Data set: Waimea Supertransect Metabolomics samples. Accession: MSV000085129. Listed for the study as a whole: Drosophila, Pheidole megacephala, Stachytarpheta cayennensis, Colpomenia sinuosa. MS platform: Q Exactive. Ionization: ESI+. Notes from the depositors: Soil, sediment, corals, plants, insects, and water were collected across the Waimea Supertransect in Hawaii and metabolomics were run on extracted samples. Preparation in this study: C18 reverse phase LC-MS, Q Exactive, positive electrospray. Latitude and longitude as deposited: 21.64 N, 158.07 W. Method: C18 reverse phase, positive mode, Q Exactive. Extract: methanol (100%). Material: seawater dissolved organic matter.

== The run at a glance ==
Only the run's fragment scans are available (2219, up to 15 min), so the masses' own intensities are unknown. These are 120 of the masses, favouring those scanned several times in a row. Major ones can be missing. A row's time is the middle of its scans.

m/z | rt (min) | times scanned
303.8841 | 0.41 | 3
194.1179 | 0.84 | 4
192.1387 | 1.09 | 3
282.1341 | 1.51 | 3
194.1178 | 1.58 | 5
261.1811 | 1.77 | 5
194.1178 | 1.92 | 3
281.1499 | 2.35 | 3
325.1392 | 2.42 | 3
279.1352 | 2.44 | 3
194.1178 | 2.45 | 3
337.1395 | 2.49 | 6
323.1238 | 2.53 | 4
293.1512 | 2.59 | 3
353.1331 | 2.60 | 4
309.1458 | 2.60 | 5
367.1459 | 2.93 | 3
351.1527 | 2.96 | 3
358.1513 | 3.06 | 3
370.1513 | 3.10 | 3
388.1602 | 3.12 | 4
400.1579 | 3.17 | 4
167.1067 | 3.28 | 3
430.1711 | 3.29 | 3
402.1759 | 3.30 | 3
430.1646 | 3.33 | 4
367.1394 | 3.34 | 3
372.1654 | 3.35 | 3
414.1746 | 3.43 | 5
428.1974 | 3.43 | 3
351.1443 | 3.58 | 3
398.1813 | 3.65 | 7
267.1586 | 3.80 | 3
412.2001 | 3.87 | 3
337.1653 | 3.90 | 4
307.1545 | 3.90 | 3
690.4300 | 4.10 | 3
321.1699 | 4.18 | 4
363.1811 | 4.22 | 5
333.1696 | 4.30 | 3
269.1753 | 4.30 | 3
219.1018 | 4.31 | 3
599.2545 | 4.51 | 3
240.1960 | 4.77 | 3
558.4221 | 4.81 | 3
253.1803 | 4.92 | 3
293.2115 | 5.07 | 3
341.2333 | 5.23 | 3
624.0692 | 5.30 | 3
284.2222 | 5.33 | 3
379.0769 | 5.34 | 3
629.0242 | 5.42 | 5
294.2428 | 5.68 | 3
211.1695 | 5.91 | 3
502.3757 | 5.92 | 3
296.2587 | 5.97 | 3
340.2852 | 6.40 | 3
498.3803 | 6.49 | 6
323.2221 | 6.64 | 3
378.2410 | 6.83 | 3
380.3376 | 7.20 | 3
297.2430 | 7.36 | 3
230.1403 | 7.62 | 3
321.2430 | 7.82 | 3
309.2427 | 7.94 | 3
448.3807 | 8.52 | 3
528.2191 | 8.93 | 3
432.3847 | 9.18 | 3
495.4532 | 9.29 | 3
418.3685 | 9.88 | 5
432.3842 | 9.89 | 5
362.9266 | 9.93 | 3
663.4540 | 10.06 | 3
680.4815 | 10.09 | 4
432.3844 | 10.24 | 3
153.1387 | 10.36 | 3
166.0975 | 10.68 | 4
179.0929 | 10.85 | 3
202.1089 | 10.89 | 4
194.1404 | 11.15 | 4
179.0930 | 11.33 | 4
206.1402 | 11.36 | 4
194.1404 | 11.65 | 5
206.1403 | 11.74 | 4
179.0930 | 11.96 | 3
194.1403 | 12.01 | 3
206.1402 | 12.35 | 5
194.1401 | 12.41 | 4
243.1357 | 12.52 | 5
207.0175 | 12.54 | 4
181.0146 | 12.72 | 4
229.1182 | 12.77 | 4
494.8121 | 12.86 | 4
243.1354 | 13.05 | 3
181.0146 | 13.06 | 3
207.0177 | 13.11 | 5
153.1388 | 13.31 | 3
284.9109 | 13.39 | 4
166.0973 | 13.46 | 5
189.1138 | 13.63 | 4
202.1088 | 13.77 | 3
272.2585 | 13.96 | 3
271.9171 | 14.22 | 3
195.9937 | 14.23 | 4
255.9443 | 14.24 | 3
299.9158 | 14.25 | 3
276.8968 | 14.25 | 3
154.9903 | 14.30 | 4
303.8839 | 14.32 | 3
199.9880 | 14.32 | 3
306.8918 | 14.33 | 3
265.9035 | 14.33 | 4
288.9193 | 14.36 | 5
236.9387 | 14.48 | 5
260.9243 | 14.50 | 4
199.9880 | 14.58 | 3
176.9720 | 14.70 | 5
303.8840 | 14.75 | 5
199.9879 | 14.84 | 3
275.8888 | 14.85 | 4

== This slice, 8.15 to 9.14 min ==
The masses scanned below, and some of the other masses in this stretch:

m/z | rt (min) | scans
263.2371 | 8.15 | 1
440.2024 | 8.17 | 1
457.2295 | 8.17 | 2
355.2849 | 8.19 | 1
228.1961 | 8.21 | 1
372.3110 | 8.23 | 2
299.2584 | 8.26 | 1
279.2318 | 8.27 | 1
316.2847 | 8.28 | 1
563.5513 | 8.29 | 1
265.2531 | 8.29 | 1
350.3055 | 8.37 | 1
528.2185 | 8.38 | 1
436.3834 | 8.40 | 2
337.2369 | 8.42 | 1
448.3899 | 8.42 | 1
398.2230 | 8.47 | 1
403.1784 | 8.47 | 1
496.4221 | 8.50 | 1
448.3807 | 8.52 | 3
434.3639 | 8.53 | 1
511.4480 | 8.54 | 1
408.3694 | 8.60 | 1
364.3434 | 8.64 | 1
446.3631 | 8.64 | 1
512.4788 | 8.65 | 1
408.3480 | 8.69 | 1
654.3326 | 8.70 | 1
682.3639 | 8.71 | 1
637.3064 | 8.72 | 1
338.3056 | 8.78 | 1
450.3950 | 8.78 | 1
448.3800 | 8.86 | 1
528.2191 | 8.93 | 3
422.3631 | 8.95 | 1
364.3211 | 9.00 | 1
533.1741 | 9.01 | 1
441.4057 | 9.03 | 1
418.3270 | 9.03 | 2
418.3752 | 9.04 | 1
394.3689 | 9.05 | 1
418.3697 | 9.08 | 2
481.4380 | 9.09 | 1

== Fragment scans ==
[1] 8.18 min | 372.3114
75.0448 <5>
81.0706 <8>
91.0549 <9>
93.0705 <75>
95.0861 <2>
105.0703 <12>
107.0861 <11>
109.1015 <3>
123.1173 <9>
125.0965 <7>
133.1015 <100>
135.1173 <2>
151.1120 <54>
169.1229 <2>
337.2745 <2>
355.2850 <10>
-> The ion is C21H42NO4+. (p = 1.00).
Peak assignments: 75.0448 C3H7O2+ | 81.0706 C6H9+ | 91.0549 C7H7+ | 93.0705 C7H9+ | 105.0703 C8H9+ | 107.0861 C8H11+ | 123.1173 C9H15+ | 125.0965 C8H13O+ | 133.1015 C10H13+ | 151.1120 C10H15O+ | 355.2850 C21H39O4+ (loss of NH3)

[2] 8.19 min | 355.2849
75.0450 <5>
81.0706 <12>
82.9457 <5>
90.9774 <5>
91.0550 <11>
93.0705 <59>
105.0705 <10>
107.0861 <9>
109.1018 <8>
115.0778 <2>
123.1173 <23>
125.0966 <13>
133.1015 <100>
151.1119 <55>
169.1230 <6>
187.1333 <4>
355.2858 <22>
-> Likely formula C21H38O4 ([M+H]+, ion C21H39O4+). (p = 0.78).
Peak assignments: 75.0450 C3H7O2+ | 81.0706 C6H9+ | 91.0550 C7H7+ | 93.0705 C7H9+ | 105.0705 C8H9+ | 107.0861 C8H11+ | 109.1018 C8H13+ | 123.1173 C9H15+ | 125.0966 C8H13O+ | 133.1015 C10H13+ | 151.1119 C10H15O+ | 169.1230 C10H17O2+ (loss of C11H22O2) | 187.1333 C10H19O3+ (loss of C11H20O) | 355.2858 C21H39O4+ (precursor)

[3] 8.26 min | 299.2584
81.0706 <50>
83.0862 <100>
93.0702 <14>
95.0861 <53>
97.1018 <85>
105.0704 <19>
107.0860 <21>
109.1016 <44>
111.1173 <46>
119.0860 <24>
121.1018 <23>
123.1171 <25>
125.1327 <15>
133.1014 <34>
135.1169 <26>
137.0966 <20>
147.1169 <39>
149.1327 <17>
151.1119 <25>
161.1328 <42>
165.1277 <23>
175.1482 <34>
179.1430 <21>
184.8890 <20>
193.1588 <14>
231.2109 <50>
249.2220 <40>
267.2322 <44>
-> Likely formula C18H34O3 ([M+H]+, ion C18H35O3+). (p = 0.77).
Ranked candidates for C18H34O3 [M+H]+: 0.15 FA 18:1+1O, CCCCCCCCC1OC1CCCCCCCC(=O)O | 0.05 10-Oxooctadecanoic acid, CCCCCCCCC(=O)CCCCCCCCC(=O)O | 0.04 12-Oxooctadecanoic acid, CCCCCCC(=O)CCCCCCCCCCC(=O)O | 0.76 something else
Peak assignments: 81.0706 C6H9+ | 83.0862 C6H11+ | 93.0702 C7H9+ | 95.0861 C7H11+ | 97.1018 C7H13+ | 105.0704 C8H9+ | 107.0860 C8H11+ | 109.1016 C8H13+ (loss of C10H22O3) | 111.1173 C8H15+ (loss of C10H20O3) | 119.0860 C9H11+ | 121.1018 C9H13+ | 123.1171 C9H15+ (loss of C9H20O3) | 125.1327 C9H17+ (loss of C9H18O3) | 133.1014 C10H13+ | 135.1169 C10H15+ | 137.0966 C9H13O+ | 147.1169 C11H15+ | 149.1327 C11H17+ | 151.1119 C10H15O+ | 161.1328 C12H17+ | 231.2109 C17H27+ | 249.2220 C17H29O+ | 267.2322 C17H31O2+ (loss of CH4O)

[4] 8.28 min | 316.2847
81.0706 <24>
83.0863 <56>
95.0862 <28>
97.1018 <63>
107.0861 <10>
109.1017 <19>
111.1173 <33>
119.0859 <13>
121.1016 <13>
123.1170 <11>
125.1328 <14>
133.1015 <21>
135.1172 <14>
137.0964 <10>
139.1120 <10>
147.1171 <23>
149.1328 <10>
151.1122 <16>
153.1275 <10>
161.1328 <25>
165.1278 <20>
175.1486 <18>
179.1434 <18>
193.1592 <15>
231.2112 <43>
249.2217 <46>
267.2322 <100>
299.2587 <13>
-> Elutes with scan 3, and the two masses fit one molecule, C18H34O3, as [M+H]+ there and [M+NH4]+ here. That would make the ion C18H38NO3+.
Peak assignments: 81.0706 C6H9+ | 83.0863 C6H11+ | 95.0862 C7H11+ | 97.1018 C7H13+ | 107.0861 C8H11+ | 109.1017 C8H13+ | 111.1173 C8H15+ | 119.0859 C9H11+ | 121.1016 C9H13+ | 123.1170 C9H15+ | 125.1328 C9H17+ (loss of C9H21NO3) | 133.1015 C10H13+ | 135.1172 C10H15+ | 137.0964 C9H13O+ | 139.1120 C9H15O+ | 147.1171 C11H15+ | 149.1328 C11H17+ | 151.1122 C10H15O+ | 153.1275 C10H17O+ | 161.1328 C12H17+ | 165.1278 C11H17O+ | 231.2112 C17H27+ | 249.2217 C17H29O+ | 267.2322 C17H31O2+ | 299.2587 C18H35O3+ (loss of NH3)

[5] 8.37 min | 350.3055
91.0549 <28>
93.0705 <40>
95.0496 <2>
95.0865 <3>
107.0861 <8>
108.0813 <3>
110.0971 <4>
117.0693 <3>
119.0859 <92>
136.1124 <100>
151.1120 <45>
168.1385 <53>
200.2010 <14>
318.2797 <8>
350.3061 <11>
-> The ion is C22H40NO2+. (p = 1.00).
Peak assignments: 91.0549 C7H7+ | 93.0705 C7H9+ | 107.0861 C8H11+ | 110.0971 C7H12N+ | 119.0859 C9H11+ | 136.1124 C9H14N+ | 151.1120 C10H15O+ (loss of C12H25NO) | 168.1385 C10H18NO+ (loss of C12H22O) | 200.2010 C12H26NO+ (loss of C10H14O) | 318.2797 C21H36NO+ (loss of CH4O) | 350.3061 C22H40NO2+ (precursor)

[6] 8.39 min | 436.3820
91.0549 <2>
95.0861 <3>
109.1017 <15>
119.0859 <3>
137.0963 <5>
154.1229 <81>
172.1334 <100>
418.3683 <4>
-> Low-mass fragments fit 137.0963 C9H13O+, 109.1017 C8H13+.

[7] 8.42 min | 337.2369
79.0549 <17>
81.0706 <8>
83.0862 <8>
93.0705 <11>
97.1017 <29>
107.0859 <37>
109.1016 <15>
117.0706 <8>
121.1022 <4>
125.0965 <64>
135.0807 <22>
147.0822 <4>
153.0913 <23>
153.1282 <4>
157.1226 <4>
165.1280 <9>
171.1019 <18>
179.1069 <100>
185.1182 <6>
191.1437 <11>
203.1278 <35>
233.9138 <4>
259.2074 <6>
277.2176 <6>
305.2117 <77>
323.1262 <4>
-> Likely formula C20H32O4 ([M+H]+, ion C20H33O4+). (p = 0.95).
Peak assignments: 79.0549 C6H7+ | 81.0706 C6H9+ | 83.0862 C6H11+ | 93.0705 C7H9+ | 97.1017 C7H13+ | 107.0859 C8H11+ | 109.1016 C8H13+ | 117.0706 C9H9+ | 125.0965 C8H13O+ | 135.0807 C9H11O+ | 153.0913 C9H13O2+ (loss of C11H20O2) | 157.1226 C9H17O2+ (loss of C11H16O2) | 165.1280 C11H17O+ (loss of C9H16O3) | 171.1019 C9H15O3+ (loss of C11H18O) | 179.1069 C11H15O2+ (loss of C9H18O2) | 185.1182 C10H17O3+ (loss of C10H16O) | 191.1437 C13H19O+ (loss of C7H14O3) | 203.1278 C10H19O4+ (loss of C10H14) | 259.2074 C18H27O+ (loss of C2H6O3) | 277.2176 C18H29O2+ (loss of C2H4O2) | 305.2117 C19H29O3+ (loss of CH4O)

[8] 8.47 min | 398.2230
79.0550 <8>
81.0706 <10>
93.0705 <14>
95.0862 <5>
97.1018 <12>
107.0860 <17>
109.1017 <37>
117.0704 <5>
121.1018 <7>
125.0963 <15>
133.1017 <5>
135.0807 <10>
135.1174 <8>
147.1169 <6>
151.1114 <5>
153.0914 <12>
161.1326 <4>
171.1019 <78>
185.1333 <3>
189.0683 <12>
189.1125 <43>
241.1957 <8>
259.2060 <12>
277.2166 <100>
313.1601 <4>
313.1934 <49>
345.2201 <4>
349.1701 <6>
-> Low-mass fragments fit 147.1169 C11H15+, 135.1174 C10H15+, 133.1017 C10H13+, 125.0963 C8H13O+, 121.1018 C9H13+, 117.0704 C9H9+, 109.1017 C8H13+, 107.0860 C8H11+, 97.1018 C7H13+, 95.0862 C7H11+, 93.0705 C7H9+, 81.0706 C6H9+, 79.0550 C6H7+.

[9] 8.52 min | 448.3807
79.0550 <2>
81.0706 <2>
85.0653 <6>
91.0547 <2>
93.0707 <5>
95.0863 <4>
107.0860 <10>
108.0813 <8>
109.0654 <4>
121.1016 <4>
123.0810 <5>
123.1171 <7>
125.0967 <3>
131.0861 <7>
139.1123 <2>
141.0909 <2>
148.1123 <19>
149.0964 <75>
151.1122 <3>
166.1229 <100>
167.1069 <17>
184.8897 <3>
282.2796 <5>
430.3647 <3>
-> The ion is C28H50NO3+. (p = 0.99).
Peak assignments: 85.0653 C5H9O+ | 93.0707 C7H9+ | 107.0860 C8H11+ | 108.0813 C7H10N+ | 109.0654 C7H9O+ | 123.0810 C8H11O+ | 123.1171 C9H15+ | 131.0861 C10H11+ | 148.1123 C10H14N+ | 149.0964 C10H13O+ | 166.1229 C10H16NO+ | 167.1069 C10H15O2+ | 282.2796 C18H36NO+ (loss of C10H14O2)

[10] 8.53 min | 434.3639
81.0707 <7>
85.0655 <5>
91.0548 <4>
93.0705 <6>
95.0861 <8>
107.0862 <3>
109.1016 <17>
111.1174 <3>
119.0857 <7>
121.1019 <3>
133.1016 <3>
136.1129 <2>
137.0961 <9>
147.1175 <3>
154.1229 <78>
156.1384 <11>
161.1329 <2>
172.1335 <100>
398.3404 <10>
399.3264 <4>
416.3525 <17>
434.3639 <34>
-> The ion is C27H48NO3+. (p = 0.99).
Peak assignments: 81.0707 C6H9+ | 85.0655 C5H9O+ | 93.0705 C7H9+ | 95.0861 C7H11+ | 109.1016 C8H13+ | 119.0857 C9H11+ | 137.0961 C9H13O+ | 154.1229 C9H16NO+ | 156.1384 C9H18NO+ | 172.1335 C9H18NO2+ | 416.3525 C27H46NO2+ (loss of H2O) | 434.3639 C27H48NO3+ (precursor)

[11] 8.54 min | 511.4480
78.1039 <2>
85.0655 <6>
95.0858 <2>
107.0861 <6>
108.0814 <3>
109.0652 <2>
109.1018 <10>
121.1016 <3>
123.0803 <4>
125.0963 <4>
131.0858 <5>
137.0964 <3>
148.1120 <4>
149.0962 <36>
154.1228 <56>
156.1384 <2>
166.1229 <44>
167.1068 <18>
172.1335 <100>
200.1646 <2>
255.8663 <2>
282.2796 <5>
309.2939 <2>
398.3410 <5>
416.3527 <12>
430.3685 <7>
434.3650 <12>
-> The ion is C30H59N2O4+. (p = 0.91).
Peak assignments: 85.0655 C5H9O+ | 107.0861 C8H11+ | 109.1018 C8H13+ | 123.0803 C8H11O+ | 125.0963 C8H13O+ | 131.0858 C10H11+ | 148.1120 C10H14N+ | 149.0962 C10H13O+ | 154.1228 C9H16NO+ | 166.1229 C10H16NO+ | 167.1068 C10H15O2+ | 172.1335 C9H18NO2+ | 282.2796 C18H36NO+ | 416.3527 C27H46NO2+ | 430.3685 C28H48NO2+ | 434.3650 C27H48NO3+

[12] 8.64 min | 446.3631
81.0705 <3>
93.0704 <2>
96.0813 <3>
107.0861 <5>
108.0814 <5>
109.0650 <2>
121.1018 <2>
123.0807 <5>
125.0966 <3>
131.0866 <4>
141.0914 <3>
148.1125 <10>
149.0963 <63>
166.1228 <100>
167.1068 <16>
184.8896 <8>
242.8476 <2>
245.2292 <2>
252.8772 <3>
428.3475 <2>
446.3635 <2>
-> The ion is C28H48NO3+. (p = 0.91).
Peak assignments: 107.0861 C8H11+ | 108.0814 C7H10N+ | 123.0807 C8H11O+ | 148.1125 C10H14N+ | 149.0963 C10H13O+ | 166.1228 C10H16NO+ | 167.1068 C10H15O2+ | 446.3635 C28H48NO3+ (precursor)

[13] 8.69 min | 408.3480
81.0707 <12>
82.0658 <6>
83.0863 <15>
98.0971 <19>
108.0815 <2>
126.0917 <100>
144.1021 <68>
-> Likely formula C25H45NO3 ([M+H]+, ion C25H46NO3+). (p = 0.80).
Peak assignments: 81.0707 C6H9+ | 82.0658 C5H8N+ | 83.0863 C6H11+ | 98.0971 C6H12N+ | 126.0917 C7H12NO+ | 144.1021 C7H14NO2+

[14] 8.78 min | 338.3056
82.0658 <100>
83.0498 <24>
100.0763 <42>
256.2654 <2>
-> Likely formula C21H39NO2 ([M+H]+, ion C21H40NO2+). (p = 0.71).
Peak assignments: 82.0658 C5H8N+ | 83.0498 C5H7O+ | 100.0763 C5H10NO+

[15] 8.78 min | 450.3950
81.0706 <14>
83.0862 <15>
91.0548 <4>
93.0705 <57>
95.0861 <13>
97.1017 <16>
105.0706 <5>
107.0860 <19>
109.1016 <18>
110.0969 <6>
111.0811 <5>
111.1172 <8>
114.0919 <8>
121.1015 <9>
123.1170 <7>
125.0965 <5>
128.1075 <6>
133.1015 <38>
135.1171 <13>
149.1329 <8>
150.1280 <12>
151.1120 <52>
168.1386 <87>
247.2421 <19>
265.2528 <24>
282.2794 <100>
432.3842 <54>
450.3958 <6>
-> Likely formula C28H51NO3 ([M+H]+, ion C28H52NO3+). (p = 0.77).
Peak assignments: 81.0706 C6H9+ | 83.0862 C6H11+ | 91.0548 C7H7+ | 93.0705 C7H9+ | 95.0861 C7H11+ | 97.1017 C7H13+ | 105.0706 C8H9+ | 107.0860 C8H11+ | 109.1016 C8H13+ | 110.0969 C7H12N+ | 111.0811 C7H11O+ | 111.1172 C8H15+ | 114.0919 C6H12NO+ | 121.1015 C9H13+ | 123.1170 C9H15+ | 125.0965 C8H13O+ | 128.1075 C7H14NO+ | 133.1015 C10H13+ | 135.1171 C10H15+ | 149.1329 C11H17+ | 150.1280 C10H16N+ | 151.1120 C10H15O+ | 168.1386 C10H18NO+ | 265.2528 C18H33O+ (loss of C10H19NO2) | 282.2794 C18H36NO+ (loss of C10H16O2) | 432.3842 C28H50NO2+ (loss of H2O) | 450.3958 C28H52NO3+ (precursor)

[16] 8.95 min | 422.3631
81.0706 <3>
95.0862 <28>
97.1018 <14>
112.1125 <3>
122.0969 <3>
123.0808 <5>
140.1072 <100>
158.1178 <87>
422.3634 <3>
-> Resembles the [M+H]+ spectrum of FA 18:1 amide of gamma-aminobutyric acid (m/z 368.3159); the precursor differs by +C4H6. Likely C26H47NO3, observed as [M+H]+. The scaffold is a hypothesis.
Peak assignments: 81.0706 C6H9+ | 95.0862 C7H11+ | 97.1018 C7H13+ | 123.0808 C8H11O+ | 140.1072 C8H14NO+ | 158.1178 C8H16NO2+ | 422.3634 C26H48NO3+ (precursor)

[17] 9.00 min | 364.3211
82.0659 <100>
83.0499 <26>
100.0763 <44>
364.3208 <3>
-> The ion is C23H42NO2+. (p = 0.99).
Peak assignments: 82.0659 C5H8N+ | 83.0499 C5H7O+ | 100.0763 C5H10NO+ | 364.3208 C23H42NO2+ (precursor)

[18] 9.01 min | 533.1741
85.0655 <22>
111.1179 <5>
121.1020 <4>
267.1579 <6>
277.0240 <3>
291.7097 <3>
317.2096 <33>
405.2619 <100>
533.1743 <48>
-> Low-mass fragments fit 111.1179 C8H15+, 85.0655 C5H9O+.

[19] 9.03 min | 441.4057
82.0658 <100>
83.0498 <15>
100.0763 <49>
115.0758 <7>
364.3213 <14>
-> Best ion formula, uncertain: C26H53N2O3+. (p = 0.59).
Peak assignments: 82.0658 C5H8N+ | 83.0498 C5H7O+ | 100.0763 C5H10NO+ | 115.0758 C6H11O2+ | 364.3213 C23H42NO2+

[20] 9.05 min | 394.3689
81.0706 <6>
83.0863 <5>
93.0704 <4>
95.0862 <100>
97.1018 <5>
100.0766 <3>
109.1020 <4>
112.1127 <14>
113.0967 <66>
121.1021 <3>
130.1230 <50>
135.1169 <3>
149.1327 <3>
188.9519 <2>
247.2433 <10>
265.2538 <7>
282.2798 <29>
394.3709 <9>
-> The ion is C25H48NO2+. (p = 0.95).
Peak assignments: 81.0706 C6H9+ | 83.0863 C6H11+ | 95.0862 C7H11+ | 97.1018 C7H13+ | 109.1020 C8H13+ | 112.1127 C7H14N+ | 113.0967 C7H13O+ | 130.1230 C7H16NO+ | 247.2433 C18H31+ (loss of C7H17NO2) | 265.2538 C18H33O+ (loss of C7H15NO) | 282.2798 C18H36NO+ (loss of C7H12O) | 394.3709 C25H48NO2+ (precursor)

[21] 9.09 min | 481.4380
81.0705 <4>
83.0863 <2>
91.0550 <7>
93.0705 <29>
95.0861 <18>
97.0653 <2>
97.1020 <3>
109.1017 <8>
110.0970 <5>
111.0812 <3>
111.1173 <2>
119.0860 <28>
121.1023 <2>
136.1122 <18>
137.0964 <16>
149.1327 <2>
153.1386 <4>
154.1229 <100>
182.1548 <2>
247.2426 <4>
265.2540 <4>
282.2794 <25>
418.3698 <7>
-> Best ion formula, uncertain: C29H57N2O3+. (p = 0.55).
Peak assignments: 91.0550 C7H7+ | 93.0705 C7H9+ | 95.0861 C7H11+ | 109.1017 C8H13+ | 110.0970 C7H12N+ | 119.0860 C9H11+ | 136.1122 C9H14N+ | 137.0964 C9H13O+ | 154.1229 C9H16NO+ | 265.2540 C18H33O+ | 282.2794 C18H36NO+ (loss of C11H21NO2) | 418.3698 C27H48NO2+

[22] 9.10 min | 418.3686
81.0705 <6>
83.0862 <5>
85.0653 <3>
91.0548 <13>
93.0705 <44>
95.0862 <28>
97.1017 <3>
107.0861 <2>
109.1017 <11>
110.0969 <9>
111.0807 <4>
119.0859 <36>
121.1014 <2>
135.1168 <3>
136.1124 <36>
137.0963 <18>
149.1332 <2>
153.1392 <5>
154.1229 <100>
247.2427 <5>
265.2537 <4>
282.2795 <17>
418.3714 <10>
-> Best ion formula, uncertain: C27H48NO2+. (p = 0.60).
Peak assignments: 81.0705 C6H9+ | 83.0862 C6H11+ | 91.0548 C7H7+ | 93.0705 C7H9+ | 95.0862 C7H11+ | 109.1017 C8H13+ | 110.0969 C7H12N+ | 111.0807 C7H11O+ | 119.0859 C9H11+ | 136.1124 C9H14N+ | 137.0963 C9H13O+ | 154.1229 C9H16NO+ | 247.2427 C18H31+ (loss of C9H17NO2) | 265.2537 C18H33O+ (loss of C9H15NO) | 282.2795 C18H36NO+ (loss of C9H12O) | 418.3714 C27H48NO2+ (precursor)

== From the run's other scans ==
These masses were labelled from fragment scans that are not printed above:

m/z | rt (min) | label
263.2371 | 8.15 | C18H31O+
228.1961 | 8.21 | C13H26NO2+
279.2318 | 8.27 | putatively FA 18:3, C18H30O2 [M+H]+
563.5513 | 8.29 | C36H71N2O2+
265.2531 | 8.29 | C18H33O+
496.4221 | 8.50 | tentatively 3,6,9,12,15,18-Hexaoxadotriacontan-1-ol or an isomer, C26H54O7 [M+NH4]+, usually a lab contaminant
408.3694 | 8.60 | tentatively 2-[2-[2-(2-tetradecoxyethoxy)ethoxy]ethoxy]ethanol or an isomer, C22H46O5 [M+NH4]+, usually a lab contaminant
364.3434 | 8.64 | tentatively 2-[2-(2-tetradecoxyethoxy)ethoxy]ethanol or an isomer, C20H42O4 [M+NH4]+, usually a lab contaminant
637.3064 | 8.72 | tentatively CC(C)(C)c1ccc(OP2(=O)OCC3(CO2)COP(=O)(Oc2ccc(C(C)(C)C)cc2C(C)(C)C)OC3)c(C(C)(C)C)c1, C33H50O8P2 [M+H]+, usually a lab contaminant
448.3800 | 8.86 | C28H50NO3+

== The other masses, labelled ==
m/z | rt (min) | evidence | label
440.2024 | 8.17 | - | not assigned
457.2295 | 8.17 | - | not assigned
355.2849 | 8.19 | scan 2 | probably C21H38O4 [M+H]+
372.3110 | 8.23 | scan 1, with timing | probably [M+NH4]+ of the molecule that gives 355.2849 (C21H38O4)
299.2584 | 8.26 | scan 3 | probably C18H34O3 [M+H]+
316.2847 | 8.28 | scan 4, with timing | probably [M+NH4]+ of the molecule that gives 299.2584 (C18H34O3)
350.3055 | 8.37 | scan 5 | C22H40NO2+
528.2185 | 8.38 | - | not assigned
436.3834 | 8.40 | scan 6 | not assigned
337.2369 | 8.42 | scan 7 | probably C20H32O4 [M+H]+
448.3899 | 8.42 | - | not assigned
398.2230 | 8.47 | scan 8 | not assigned
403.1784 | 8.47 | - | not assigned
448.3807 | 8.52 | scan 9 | C28H50NO3+
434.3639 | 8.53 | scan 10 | C27H48NO3+
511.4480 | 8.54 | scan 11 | C30H59N2O4+
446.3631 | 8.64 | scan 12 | C28H48NO3+
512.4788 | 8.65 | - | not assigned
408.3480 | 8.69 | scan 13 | probably C25H45NO3 [M+H]+
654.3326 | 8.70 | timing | probably [M+NH4]+ of the molecule that gives 637.3064 (C33H50O8P2), usually a lab contaminant
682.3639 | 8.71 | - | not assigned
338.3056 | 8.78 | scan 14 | probably C21H39NO2 [M+H]+
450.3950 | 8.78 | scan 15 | probably C28H51NO3 [M+H]+
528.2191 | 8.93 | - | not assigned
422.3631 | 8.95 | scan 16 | probably C26H47NO3 [M+H]+
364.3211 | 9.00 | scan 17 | C23H42NO2+
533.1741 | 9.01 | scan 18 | not assigned
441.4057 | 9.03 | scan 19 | tentatively C26H53N2O3+
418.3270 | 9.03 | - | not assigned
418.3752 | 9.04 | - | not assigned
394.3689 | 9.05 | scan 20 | C25H48NO2+
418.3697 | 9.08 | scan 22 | tentatively C27H48NO2+
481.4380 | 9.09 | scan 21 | tentatively C29H57N2O3+

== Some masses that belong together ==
- At 8.19 min, 2 masses probably come from one molecule, C21H38O4: 355.2849 [M+H]+ and 372.3110 [M+NH4]+.
- At 8.26 min, 2 masses probably come from one molecule, C18H34O3: 299.2584 [M+H]+ and 316.2847 [M+NH4]+.
- At 8.72 min, 2 masses probably come from one molecule, tentatively CC(C)(C)c1ccc(OP2(=O)OCC3(CO2)COP(=O)(Oc2ccc(C(C)(C)C)cc2C(C)(C)C)OC3)c(C(C)(C)C)c1 (C33H50O8P2), usually a lab contaminant: 637.3064 [M+H]+ and 654.3326 [M+NH4]+.